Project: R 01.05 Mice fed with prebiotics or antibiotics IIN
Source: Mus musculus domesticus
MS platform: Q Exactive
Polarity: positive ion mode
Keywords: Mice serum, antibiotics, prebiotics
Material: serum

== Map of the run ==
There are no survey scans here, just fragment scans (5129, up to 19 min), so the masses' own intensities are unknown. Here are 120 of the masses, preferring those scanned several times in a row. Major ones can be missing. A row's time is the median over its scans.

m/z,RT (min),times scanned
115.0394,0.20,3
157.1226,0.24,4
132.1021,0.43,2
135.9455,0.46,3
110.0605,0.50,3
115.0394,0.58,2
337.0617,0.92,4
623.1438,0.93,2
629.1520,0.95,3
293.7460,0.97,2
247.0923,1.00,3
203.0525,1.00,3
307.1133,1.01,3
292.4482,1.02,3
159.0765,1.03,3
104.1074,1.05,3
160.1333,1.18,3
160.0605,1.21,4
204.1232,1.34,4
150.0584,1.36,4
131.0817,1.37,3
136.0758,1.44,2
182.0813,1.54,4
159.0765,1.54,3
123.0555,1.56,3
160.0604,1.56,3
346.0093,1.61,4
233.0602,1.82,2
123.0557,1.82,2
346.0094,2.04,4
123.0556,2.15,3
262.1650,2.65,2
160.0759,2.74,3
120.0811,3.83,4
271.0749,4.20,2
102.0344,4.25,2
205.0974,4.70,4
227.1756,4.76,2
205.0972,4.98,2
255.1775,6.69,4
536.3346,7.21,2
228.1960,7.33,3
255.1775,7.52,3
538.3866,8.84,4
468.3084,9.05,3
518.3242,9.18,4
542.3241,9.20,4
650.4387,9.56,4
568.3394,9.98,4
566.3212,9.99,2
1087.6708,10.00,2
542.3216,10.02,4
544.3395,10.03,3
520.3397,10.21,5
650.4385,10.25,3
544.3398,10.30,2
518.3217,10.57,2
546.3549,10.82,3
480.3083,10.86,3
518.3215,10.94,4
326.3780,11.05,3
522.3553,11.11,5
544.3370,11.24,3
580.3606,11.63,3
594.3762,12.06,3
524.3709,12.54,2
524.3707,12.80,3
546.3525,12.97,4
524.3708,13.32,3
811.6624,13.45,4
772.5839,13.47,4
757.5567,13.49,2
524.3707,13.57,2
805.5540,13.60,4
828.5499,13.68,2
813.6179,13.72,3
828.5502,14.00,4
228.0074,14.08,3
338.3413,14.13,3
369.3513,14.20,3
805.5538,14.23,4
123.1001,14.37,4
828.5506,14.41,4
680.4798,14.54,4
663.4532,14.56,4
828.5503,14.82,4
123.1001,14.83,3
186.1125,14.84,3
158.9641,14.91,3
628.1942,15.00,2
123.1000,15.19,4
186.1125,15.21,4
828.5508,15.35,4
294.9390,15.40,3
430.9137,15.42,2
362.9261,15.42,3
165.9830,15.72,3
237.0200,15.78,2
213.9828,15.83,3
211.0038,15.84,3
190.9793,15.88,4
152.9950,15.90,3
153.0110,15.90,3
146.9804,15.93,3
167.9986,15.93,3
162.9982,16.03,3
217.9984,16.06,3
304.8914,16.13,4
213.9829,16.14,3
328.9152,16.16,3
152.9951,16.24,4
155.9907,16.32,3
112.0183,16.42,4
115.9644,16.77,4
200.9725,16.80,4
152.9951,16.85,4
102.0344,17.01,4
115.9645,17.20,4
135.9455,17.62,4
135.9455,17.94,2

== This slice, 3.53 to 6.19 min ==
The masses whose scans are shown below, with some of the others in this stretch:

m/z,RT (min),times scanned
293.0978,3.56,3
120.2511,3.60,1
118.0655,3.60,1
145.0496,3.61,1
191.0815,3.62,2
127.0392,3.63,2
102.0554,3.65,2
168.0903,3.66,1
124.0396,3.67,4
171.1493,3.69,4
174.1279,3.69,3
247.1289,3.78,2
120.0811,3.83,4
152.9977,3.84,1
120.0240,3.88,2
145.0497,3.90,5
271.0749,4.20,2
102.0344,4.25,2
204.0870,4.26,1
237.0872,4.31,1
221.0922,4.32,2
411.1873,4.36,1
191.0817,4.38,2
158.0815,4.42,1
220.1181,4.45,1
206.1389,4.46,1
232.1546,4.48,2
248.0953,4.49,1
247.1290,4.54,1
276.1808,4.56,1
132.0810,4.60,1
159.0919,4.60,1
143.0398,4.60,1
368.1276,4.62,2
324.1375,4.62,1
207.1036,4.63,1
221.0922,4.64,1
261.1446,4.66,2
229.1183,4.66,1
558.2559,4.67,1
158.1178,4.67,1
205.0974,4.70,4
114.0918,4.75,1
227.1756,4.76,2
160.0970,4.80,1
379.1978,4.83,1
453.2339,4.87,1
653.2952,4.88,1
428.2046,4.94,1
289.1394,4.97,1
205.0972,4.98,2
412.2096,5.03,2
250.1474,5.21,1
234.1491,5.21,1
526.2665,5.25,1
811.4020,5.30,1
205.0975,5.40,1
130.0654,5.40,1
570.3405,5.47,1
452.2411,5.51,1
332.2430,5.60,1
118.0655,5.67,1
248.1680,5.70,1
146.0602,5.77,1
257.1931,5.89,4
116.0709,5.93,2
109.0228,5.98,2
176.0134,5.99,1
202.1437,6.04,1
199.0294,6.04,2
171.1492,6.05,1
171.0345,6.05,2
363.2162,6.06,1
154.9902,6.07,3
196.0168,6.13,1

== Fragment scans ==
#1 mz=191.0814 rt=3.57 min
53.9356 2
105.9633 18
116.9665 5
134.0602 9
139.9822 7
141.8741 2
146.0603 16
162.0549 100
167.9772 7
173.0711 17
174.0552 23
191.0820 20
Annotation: Composition C10H11N2O2+; not identified further. Estimated probability 1.00.
Annotated peaks:
- 134.0602 = C8H8NO+ (loss of C2H3NO)
- 146.0603 = C9H8NO+ (loss of CH3NO)
- 162.0549 = C9H8NO2+ (loss of CH3N)
- 173.0711 = C10H9N2O+ (loss of H2O)
- 174.0552 = C10H8NO2+ (loss of NH3)
- 191.0820 = C10H11N2O2+ (precursor)

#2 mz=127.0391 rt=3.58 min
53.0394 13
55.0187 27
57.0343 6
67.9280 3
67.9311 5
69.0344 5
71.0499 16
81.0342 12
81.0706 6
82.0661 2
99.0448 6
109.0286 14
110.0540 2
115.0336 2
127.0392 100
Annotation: Composition C6H7O3+; not identified further. Estimated probability 1.00. Class: Pyrans.
Annotated peaks:
- 53.0394 = C4H5+ (loss of C2H2O3)
- 55.0187 = C3H3O+ (loss of C3H4O2)
- 57.0343 = C3H5O+ (loss of C3H2O2)
- 69.0344 = C4H5O+ (loss of C2H2O2)
- 71.0499 = C4H7O+ (loss of C2O2)
- 81.0342 = C5H5O+ (loss of CH2O2)
- 99.0448 = C5H7O2+ (loss of CO)
- 109.0286 = C6H5O2+ (loss of H2O)
- 127.0392 = C6H7O3+ (precursor)

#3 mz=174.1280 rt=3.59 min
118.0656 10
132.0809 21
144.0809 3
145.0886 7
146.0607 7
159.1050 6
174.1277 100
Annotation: [M+H]+ of 2,2,4-Trimethyl-1,2-dihydroquinoline (C12H15N); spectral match. CC1(C)C=C(C)c2ccccc2N1. Belongs to Quinolines and derivatives.
Annotated peaks:
- 118.0656 = C8H8N+ (loss of C4H8)
- 132.0809 = C9H10N+ (loss of C3H6)
- 144.0809 = C10H10N+ (loss of C2H6)
- 145.0886 = C10H11N+•
- 159.1050 = C11H13N+•
- 174.1277 = C12H16N+ (precursor)

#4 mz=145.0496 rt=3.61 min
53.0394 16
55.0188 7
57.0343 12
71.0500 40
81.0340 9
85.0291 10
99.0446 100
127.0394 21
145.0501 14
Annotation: Composition C6H9O4+; not identified further. Estimated probability 1.00.
Annotated peaks:
- 53.0394 = C4H5+ (loss of C2H4O4)
- 55.0188 = C3H3O+ (loss of C3H6O3)
- 57.0343 = C3H5O+ (loss of C3H4O3)
- 71.0500 = C4H7O+ (loss of C2H2O3)
- 81.0340 = C5H5O+ (loss of CH2O2 + H2O)
- 85.0291 = C4H5O2+ (loss of C2H4O2)
- 99.0446 = C5H7O2+ (loss of CH2O2)
- 127.0394 = C6H7O3+ (loss of H2O)
- 145.0501 = C6H9O4+ (precursor)

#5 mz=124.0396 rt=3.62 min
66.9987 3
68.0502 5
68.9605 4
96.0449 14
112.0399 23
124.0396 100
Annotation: Composition C6H6NO2+; not identified further. Estimated probability 0.98.
Candidates for C6H5NO2 [M+H]+, with the chance of each:
- 5-hydroxypyridine-2-carbaldehyde, O=Cc1ccc(O)cn1 7%
- 3-hydroxypyridine-2-carbaldehyde, O=Cc1ncccc1O 4%
- 4-oxo-1H-pyridine-2-carbaldehyde, O=Cc1cc(=O)cc[nH]1 4%
- [1,3]dioxolo[4,5-b]pyridine, c1cnc2c(c1)OCO2 4%
- other 81%
Annotated peaks:
- 68.0502 = C4H6N+ (loss of C2O2)
- 96.0449 = C5H6NO+ (loss of CO)
- 124.0396 = C6H6NO2+ (precursor)

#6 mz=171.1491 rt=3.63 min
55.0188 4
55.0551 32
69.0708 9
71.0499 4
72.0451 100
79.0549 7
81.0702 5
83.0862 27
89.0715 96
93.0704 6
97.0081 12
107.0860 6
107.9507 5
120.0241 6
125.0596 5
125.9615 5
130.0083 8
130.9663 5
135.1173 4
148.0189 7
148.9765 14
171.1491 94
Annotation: Likely formula C9H18N2O ([M+H]+, ion C9H19N2O+). Estimated probability 0.91.
Candidates for C9H18N2O [M+H]+, with the chance of each:
- 3-Cyclohexyl-1,1-dimethylurea, CN(C)C(=O)NC1CCCCC1 38%
- other 62%
Annotated peaks:
- 55.0551 = C4H7+
- 69.0708 = C5H9+
- 71.0499 = C4H7O+
- 72.0451 = C3H6NO+ (loss of C6H13N)
- 79.0549 = C6H7+
- 81.0702 = C6H9+ (loss of C3H10N2O)
- 83.0862 = C6H11+ (loss of C3H8N2O)
- 89.0715 = C3H9N2O+ (loss of C6H10)
- 93.0704 = C7H9+
- 107.0860 = C8H11+
- 171.1491 = C9H19N2O+ (precursor)

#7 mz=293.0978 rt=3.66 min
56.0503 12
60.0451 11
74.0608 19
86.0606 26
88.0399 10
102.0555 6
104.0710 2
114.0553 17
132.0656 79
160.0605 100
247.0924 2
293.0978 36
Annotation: Putatively EDTA (C10H16N2O8, [M+H]+): O=C(O)CN(CCN(CC(=O)O)CC(=O)O)CC(=O)O. (Organic acids and derivatives > Carboxylic acids and derivatives).
Annotated peaks:
- 56.0503 = C3H6N+
- 60.0451 = C2H6NO+
- 74.0608 = C3H8NO+
- 86.0606 = C4H8NO+
- 88.0399 = C3H6NO2+
- 102.0555 = C4H8NO2+
- 104.0710 = C4H10NO2+
- 114.0553 = C5H8NO2+
- 132.0656 = C5H10NO3+
- 160.0605 = C6H10NO4+ from *CCN(CC(=O)O)CC(=O)O
- 247.0924 = C9H15N2O6+ (loss of CH2O2)
- 293.0978 = C10H17N2O8+ (precursor)

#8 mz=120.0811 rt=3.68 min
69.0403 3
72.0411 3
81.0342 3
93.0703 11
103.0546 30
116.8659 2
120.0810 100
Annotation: Composition C8H10N+; not identified further. Estimated probability 0.99.
Annotated peaks:
- 93.0703 = C7H9+ (loss of HCN)
- 103.0546 = C8H7+ (loss of NH3)
- 120.0810 = C8H10N+ (precursor)

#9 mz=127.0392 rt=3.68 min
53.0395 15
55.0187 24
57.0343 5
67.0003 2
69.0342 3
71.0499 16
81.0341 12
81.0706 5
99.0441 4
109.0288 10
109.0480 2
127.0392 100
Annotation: Composition C6H7O3+; not identified further. Estimated probability 1.00. Class: Pyrans.
Annotated peaks:
- 53.0395 = C4H5+ (loss of C2H2O3)
- 55.0187 = C3H3O+ (loss of C3H4O2)
- 57.0343 = C3H5O+ (loss of C3H2O2)
- 69.0342 = C4H5O+ (loss of C2H2O2)
- 71.0499 = C4H7O+ (loss of C2O2)
- 81.0341 = C5H5O+ (loss of CH2O2)
- 99.0441 = C5H7O2+ (loss of CO)
- 109.0288 = C6H5O2+ (loss of H2O)
- 127.0392 = C6H7O3+ (precursor)

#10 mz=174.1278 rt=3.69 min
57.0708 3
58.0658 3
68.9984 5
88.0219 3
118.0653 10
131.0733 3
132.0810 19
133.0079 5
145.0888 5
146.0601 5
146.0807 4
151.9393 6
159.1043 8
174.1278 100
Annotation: Composition C12H16N+; not identified further. Estimated probability 1.00.
Candidates for C12H15N [M+H]+, with the chance of each:
- 2,2,4-Trimethyl-1,2-dihydroquinoline, CC1=CC(C)(C)Nc2ccccc21 31%
- other 69%
Annotated peaks:
- 57.0708 = C4H9+
- 58.0658 = C3H8N+
- 118.0653 = C8H8N+ (loss of C4H8)
- 131.0733 = C9H9N+•
- 132.0810 = C9H10N+ (loss of C3H6)
- 145.0888 = C10H11N+•
- 159.1043 = C11H13N+•
- 174.1278 = C12H16N+ (precursor)

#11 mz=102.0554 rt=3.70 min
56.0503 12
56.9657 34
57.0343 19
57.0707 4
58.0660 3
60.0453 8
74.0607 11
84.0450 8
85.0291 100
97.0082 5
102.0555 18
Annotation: Composition C4H8NO2+; not identified further. Possibly formed in the source. Estimated probability 0.92.
Annotated peaks:
- 56.0503 = C3H6N+ (loss of CH2O2)
- 57.0343 = C3H5O+ (loss of CH3NO)
- 60.0453 = C2H6NO+ (loss of C2H2O)
- 74.0607 = C3H8NO+ (loss of CO)
- 84.0450 = C4H6NO+ (loss of H2O)
- 85.0291 = C4H5O2+ (loss of NH3)
- 102.0555 = C4H8NO2+ (precursor)

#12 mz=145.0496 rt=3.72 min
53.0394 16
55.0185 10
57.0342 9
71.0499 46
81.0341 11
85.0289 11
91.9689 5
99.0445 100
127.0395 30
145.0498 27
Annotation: Composition C6H9O4+; not identified further. Estimated probability 1.00.
Annotated peaks:
- 53.0394 = C4H5+ (loss of C2H4O4)
- 55.0185 = C3H3O+ (loss of C3H6O3)
- 57.0342 = C3H5O+ (loss of C3H4O3)
- 71.0499 = C4H7O+ (loss of C2H2O3)
- 81.0341 = C5H5O+ (loss of CH2O2 + H2O)
- 85.0289 = C4H5O2+ (loss of C2H4O2)
- 99.0445 = C5H7O2+ (loss of CH2O2)
- 127.0395 = C6H7O3+ (loss of H2O)
- 145.0498 = C6H9O4+ (precursor)

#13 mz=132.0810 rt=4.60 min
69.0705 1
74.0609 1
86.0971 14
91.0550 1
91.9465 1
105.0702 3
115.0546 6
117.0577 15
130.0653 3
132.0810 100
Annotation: Composition C9H10N+; not identified further. Estimated probability 1.00. Class: Indoles and derivatives.
Annotated peaks:
- 91.0550 = C7H7+ (loss of C2H3N)
- 105.0702 = C8H9+ (loss of HCN)
- 115.0546 = C9H7+ (loss of NH3)
- 117.0577 = C8H7N+•
- 132.0810 = C9H10N+ (precursor)

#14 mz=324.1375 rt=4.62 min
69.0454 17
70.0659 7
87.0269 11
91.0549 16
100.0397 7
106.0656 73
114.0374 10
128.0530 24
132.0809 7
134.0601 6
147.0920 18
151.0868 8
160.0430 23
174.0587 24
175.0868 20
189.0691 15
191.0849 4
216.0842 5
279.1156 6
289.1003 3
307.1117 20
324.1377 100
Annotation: Composition C15H22N3O3S+; not identified further. Estimated probability 1.00. Class: Carboxylic acids and derivatives.
Annotated peaks:
- 69.0454 = C3H5N2+
- 70.0659 = C4H8N+
- 87.0269 = C4H7S+
- 91.0549 = C7H7+
- 100.0397 = C4H6NO2+
- 106.0656 = C7H8N+
- 114.0374 = C5H8NS+
- 128.0530 = C6H10NS+
- 132.0809 = C9H10N+
- 134.0601 = C8H8NO+
- 147.0920 = C9H11N2+
- 151.0868 = C8H11N2O+
- 160.0430 = C6H10NO2S+
- 174.0587 = C7H12NO2S+
- 175.0868 = C10H11N2O+
- 189.0691 = C7H13N2O2S+
- 191.0849 = C7H15N2O2S+
- 216.0842 = C13H14NS+
- 307.1117 = C15H19N2O3S+ (loss of NH3)
- 324.1377 = C15H22N3O3S+ (precursor)

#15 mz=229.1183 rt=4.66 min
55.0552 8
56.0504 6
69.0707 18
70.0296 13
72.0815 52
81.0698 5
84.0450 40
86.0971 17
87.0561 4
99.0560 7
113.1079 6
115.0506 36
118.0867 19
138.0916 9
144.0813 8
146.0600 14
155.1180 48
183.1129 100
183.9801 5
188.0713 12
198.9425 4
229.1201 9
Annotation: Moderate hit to Pyroglutamylvaline, CC(C)C(NC(=O)C1CCC(=O)N1)C(=O)O; C10H16N2O4 as [M+H]+. The formula is firmer than the structure. Belongs to Carboxylic acids and derivatives.
Annotated peaks:
- 55.0552 = C4H7+
- 56.0504 = C3H6N+
- 69.0707 = C5H9+
- 72.0815 = C4H10N+
- 84.0450 = C4H6NO+
- 86.0971 = C5H12N+
- 118.0867 = C5H12NO2+
- 138.0916 = C8H12NO+ (loss of C2H5NO3)
- 155.1180 = C8H15N2O+ (loss of C2H2O3)
- 183.1129 = C9H15N2O2+ (loss of CH2O2)
- 229.1201 = C10H17N2O4+ (precursor)

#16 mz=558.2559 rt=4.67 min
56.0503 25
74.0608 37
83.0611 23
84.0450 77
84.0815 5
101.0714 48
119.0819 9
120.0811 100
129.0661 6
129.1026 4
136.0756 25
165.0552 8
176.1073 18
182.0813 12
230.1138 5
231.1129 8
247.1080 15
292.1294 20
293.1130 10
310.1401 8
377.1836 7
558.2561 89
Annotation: Likely formula C27H35N5O8 ([M+H]+, ion C27H36N5O8+). Estimated probability 1.00.
Candidates for C27H35N5O8 [M+H]+, with the chance of each:
- CC(O)C(NC(=O)C(N)Cc1ccccc1)C(=O)NC(CCC(N)=O)C(=O)NC(Cc1ccc(O)cc1)C(=O)O (in silico) 12%
- other 88%
Annotated peaks:
- 56.0503 = C3H6N+
- 74.0608 = C3H8NO+
- 83.0611 = C4H7N2+
- 84.0450 = C4H6NO+
- 84.0815 = C5H10N+
- 101.0714 = C4H9N2O+
- 119.0819 = C4H11N2O2+
- 120.0811 = C8H10N+
- 129.0661 = C5H9N2O2+
- 129.1026 = C6H13N2O+
- 136.0756 = C8H10NO+
- 165.0552 = C9H9O3+
- 176.1073 = C11H14NO+
- 182.0813 = C9H12NO3+
- 230.1138 = C9H16N3O4+
- 231.1129 = C13H15N2O2+
- 247.1080 = C13H15N2O3+
- 292.1294 = C14H18N3O4+
- 310.1401 = C14H20N3O5+
- 377.1836 = C18H25N4O5+
- 558.2561 = C27H36N5O8+ (precursor)

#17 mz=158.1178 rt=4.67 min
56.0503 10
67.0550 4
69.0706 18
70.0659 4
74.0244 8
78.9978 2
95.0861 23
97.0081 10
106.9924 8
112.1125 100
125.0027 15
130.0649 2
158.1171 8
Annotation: Composition C8H16NO2+; not identified further. Estimated probability 0.99. Class: Carboxylic acids and derivatives.
Candidates for C8H15NO2 [M+H]+, with the chance of each:
- 2-aminooct-5-enoic acid, CCC=CCCC(N)C(=O)O 28%
- 5-propylpyrrolidine-2-carboxylic acid, CCCC1CCC(C(=O)O)N1 4%
- other 68%
Annotated peaks:
- 56.0503 = C3H6N+
- 67.0550 = C5H7+ (loss of C3H9NO2)
- 69.0706 = C5H9+ (loss of C3H7NO2)
- 74.0244 = C2H4NO2+ (loss of C6H12)
- 95.0861 = C7H11+ (loss of CH5NO2)
- 112.1125 = C7H14N+ (loss of CH2O2)
- 158.1171 = C8H16NO2+ (precursor)

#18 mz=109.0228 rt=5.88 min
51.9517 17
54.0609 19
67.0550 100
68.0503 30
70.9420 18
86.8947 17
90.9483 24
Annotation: No confident match or formula.

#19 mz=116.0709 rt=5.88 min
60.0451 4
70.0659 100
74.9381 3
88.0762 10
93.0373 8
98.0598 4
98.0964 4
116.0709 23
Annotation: Likely Proline, O=C(O)C1CCCN1 (C5H9NO2, [M+H]+). Estimated probability 0.72.
Candidates for C5H9NO2 [M+H]+, with the chance of each:
- Proline, O=C(O)C1CCCN1 72%
- other 28%
Annotated peaks:
- 70.0659 = C4H8N+ pyrrolinium (proline/pyrrolidine immonium)
- 88.0762 = C4H10NO+ (loss of CO)
- 116.0709 = C5H10NO2+ (precursor)

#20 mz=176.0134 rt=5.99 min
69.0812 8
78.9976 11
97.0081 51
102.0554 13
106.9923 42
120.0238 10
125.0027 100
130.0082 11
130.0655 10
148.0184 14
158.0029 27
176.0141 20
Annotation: Losses from the precursor: H2O to 158.0029, CO to 148.0184, CH2O2 to 130.0082.

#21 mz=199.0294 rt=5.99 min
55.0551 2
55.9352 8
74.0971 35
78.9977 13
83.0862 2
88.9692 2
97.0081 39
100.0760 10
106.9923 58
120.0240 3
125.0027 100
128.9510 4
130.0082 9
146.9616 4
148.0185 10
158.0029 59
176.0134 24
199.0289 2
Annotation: Not annotated.

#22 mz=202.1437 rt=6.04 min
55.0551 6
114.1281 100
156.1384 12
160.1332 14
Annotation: Likely N-Acetylaminooctanoic acid, CCCCCCC(NC(C)=O)C(=O)O (C10H19NO3, [M+H]+). Estimated probability 0.73. Class: Carboxylic acids and derivatives.
Candidates for C10H19NO3 [M+H]+, with the chance of each:
- N-Acetylaminooctanoic acid, CCCCCCC(NC(C)=O)C(=O)O 73%
- other 27%
Annotated peaks:
- 55.0551 = C4H7+
- 114.1281 = C7H16N+ (loss of C3H4O3)
- 156.1384 = C9H18NO+ (loss of CH2O2)
- 160.1332 = C8H18NO2+ (loss of C2H2O)

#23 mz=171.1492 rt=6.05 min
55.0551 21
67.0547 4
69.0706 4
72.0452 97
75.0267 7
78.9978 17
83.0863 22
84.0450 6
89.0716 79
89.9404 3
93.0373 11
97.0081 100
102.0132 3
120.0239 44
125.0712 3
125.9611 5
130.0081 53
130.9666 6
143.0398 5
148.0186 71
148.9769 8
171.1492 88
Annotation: Likely formula C9H18N2O ([M+H]+, ion C9H19N2O+).

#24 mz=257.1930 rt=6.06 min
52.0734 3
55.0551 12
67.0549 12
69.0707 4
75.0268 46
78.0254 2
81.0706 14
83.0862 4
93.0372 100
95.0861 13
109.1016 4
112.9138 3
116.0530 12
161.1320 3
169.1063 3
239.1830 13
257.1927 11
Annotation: Reads as aluminium adduct ion (AlC13H28NO2+). Estimated probability 0.63.

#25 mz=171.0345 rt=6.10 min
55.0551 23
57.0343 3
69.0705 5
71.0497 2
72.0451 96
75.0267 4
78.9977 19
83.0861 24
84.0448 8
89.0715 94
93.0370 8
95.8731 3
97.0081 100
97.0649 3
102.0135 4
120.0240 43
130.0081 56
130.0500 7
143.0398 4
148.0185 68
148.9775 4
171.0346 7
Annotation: Small ions: 84.0448 C4H6NO+, 55.0551 C4H7+.

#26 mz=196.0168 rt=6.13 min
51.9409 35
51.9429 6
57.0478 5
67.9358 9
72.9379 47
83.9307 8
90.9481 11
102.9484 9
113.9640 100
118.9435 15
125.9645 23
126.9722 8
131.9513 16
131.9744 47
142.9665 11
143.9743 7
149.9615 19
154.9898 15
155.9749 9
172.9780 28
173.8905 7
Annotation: Reads as inorganic or metal-containing ion. Estimated probability 0.80.

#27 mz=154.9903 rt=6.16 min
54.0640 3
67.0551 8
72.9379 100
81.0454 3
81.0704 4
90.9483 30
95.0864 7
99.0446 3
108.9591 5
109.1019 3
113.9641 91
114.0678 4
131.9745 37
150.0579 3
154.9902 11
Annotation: Reads as inorganic or metal-containing ion. Estimated probability 0.80.

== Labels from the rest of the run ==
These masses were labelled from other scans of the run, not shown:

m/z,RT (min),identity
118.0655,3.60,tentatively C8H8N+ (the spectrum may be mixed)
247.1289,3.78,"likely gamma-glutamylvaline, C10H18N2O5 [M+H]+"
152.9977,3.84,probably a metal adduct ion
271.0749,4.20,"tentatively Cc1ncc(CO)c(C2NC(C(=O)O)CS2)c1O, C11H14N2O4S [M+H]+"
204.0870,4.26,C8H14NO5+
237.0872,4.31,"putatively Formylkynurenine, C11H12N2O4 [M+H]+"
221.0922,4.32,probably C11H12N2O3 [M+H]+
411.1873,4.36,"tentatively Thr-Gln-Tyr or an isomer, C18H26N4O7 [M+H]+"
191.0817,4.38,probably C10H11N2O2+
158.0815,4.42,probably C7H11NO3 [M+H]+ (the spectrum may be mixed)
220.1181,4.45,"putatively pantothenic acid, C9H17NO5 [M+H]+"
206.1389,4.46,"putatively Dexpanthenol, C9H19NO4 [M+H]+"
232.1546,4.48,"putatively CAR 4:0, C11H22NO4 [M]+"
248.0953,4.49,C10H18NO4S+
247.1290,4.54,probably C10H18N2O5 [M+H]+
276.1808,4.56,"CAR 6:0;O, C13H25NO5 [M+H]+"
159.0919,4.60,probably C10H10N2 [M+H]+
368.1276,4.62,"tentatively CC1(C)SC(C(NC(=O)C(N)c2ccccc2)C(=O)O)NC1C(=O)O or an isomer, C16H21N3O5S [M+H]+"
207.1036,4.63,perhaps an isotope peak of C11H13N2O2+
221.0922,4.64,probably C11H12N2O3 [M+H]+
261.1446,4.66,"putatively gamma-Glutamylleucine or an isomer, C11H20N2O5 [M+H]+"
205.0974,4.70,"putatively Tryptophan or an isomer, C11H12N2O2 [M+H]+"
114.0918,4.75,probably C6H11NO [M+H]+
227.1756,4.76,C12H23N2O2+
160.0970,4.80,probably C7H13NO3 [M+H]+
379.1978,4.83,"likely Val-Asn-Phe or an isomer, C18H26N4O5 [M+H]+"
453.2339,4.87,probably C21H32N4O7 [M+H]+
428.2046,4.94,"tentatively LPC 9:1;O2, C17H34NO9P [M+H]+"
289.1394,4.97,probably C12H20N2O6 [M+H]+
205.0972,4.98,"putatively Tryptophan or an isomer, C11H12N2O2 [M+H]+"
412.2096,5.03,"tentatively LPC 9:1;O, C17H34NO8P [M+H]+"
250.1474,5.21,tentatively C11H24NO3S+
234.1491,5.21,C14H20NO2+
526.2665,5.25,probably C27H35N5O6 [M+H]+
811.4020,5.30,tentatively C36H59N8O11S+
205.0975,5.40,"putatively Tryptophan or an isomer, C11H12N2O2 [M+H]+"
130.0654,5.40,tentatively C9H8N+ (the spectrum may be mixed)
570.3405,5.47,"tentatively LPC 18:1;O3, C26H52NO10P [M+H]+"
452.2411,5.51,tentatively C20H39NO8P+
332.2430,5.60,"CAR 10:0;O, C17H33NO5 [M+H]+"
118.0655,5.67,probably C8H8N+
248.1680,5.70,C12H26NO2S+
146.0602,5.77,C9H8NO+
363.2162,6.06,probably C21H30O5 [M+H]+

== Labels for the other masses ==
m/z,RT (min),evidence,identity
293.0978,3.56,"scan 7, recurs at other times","putatively EDTA, C10H16N2O8 [M+H]+, usually a lab contaminant (perhaps background, or a peak's tail)"
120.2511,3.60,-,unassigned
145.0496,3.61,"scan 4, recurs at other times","C6H9O4+ (perhaps background, or a peak's tail)"
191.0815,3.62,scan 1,C10H11N2O2+
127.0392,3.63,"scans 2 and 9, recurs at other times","C6H7O3+ (perhaps background, or a peak's tail)"
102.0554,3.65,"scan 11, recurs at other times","C4H8NO2+ (perhaps background, or a peak's tail)"
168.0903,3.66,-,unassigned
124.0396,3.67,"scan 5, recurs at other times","C6H6NO2+ (perhaps background, or a peak's tail)"
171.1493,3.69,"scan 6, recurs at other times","probably C9H18N2O [M+H]+ (perhaps background, or a peak's tail)"
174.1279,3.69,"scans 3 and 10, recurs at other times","putatively 2,2,4-Trimethyl-1,2-dihydroquinoline, C12H15N [M+H]+, usually a lab contaminant (perhaps background, or a peak's tail)"
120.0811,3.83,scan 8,C8H10N+
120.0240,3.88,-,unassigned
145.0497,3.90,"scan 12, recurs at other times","C6H9O4+ (perhaps background, or a peak's tail)"
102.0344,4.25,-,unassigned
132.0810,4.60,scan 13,C9H10N+
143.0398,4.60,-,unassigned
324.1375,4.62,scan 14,C15H22N3O3S+
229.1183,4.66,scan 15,"tentatively Pyroglutamylvaline or an isomer, C10H16N2O4 [M+H]+"
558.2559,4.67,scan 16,probably C27H35N5O8 [M+H]+
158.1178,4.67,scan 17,C8H16NO2+
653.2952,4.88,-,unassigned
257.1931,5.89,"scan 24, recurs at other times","probably an aluminium adduct ion (perhaps background, or a peak's tail)"
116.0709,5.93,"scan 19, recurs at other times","likely Proline, C5H9NO2 [M+H]+ (perhaps background, or a peak's tail)"
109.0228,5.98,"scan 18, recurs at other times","unassigned (perhaps background, or a peak's tail)"
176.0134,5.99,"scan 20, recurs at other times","unassigned (perhaps background, or a peak's tail)"
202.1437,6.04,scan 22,"likely N-Acetylaminooctanoic acid, C10H19NO3 [M+H]+"
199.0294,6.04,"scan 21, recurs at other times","unassigned (perhaps background, or a peak's tail)"
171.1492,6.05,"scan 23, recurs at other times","probably C9H18N2O [M+H]+ (perhaps background, or a peak's tail)"
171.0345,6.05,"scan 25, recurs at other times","unassigned (perhaps background, or a peak's tail)"
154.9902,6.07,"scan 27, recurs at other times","probably an inorganic or metal-containing ion (perhaps background, or a peak's tail)"
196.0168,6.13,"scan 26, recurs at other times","probably an inorganic or metal-containing ion (perhaps background, or a peak's tail)"